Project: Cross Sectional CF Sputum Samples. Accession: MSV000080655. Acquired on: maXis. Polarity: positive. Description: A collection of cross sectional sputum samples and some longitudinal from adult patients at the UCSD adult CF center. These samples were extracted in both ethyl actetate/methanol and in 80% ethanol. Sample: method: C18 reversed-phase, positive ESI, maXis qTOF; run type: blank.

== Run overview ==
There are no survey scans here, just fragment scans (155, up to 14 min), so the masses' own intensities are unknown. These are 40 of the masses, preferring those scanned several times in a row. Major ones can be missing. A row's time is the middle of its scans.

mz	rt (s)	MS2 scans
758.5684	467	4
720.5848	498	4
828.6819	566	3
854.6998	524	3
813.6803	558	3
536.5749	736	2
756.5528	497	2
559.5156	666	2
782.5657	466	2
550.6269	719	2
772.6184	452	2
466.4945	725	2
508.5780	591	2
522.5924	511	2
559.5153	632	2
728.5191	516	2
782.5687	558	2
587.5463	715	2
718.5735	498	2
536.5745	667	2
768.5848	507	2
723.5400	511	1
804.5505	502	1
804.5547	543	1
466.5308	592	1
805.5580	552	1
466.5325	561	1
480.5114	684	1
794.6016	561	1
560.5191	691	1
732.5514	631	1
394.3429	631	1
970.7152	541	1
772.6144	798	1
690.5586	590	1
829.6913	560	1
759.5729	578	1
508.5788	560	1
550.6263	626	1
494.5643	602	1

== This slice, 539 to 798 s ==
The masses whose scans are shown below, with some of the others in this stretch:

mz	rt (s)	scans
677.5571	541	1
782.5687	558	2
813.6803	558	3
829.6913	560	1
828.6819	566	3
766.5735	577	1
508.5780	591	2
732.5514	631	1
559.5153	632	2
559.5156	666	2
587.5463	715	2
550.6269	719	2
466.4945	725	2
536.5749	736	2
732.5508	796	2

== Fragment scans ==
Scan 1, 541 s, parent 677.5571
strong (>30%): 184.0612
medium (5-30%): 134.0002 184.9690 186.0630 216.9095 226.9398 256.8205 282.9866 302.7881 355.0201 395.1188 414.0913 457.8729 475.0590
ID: Ion formula probably C37H78N2O6P+. A better scan would help confirm this.

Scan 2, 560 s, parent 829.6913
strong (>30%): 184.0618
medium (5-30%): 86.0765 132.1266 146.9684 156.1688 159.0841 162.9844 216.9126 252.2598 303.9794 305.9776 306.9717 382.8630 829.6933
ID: Ion formula probably C48H95NO7P+. The selected precursor is its M+1 isotope peak.

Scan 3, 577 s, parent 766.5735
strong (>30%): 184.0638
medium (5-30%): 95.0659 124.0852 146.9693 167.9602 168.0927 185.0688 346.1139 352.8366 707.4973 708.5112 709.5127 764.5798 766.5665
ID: Ion formula probably C44H81NO7P+. (p = 0.80). Class: Glycerophospholipids. A better scan would help confirm this.
Peak formulas, by exact mass: 707.4973: C41H72O7P+ (C3H9N lost); 709.5127: C41H74O7P+ (C3H7N lost); 766.5665: C44H81NO7P+ (precursor)

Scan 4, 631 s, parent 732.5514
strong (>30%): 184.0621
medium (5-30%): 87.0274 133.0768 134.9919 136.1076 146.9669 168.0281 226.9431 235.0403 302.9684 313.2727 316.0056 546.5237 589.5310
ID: Ion formula probably C40H79NO8P+.

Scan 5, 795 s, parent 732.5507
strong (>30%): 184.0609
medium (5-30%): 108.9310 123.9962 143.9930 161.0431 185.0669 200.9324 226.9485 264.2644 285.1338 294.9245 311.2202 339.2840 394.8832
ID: Ion formula probably C40H79NO8P+. (p = 0.58).
Peak formulas, by exact mass: 311.2202: C18H31O4+

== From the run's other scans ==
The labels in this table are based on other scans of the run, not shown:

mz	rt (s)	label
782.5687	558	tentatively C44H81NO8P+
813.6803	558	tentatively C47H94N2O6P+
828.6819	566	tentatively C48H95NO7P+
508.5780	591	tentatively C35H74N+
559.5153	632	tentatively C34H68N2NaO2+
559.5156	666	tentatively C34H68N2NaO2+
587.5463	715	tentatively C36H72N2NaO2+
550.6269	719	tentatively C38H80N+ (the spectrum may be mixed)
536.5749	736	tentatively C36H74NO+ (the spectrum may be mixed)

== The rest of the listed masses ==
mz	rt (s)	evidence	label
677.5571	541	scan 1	tentatively C37H78N2O6P+
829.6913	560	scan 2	perhaps an isotope peak of C48H95NO7P+
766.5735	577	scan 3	tentatively C44H81NO7P+
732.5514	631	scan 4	tentatively C40H79NO8P+
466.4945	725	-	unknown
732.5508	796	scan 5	tentatively C40H79NO8P+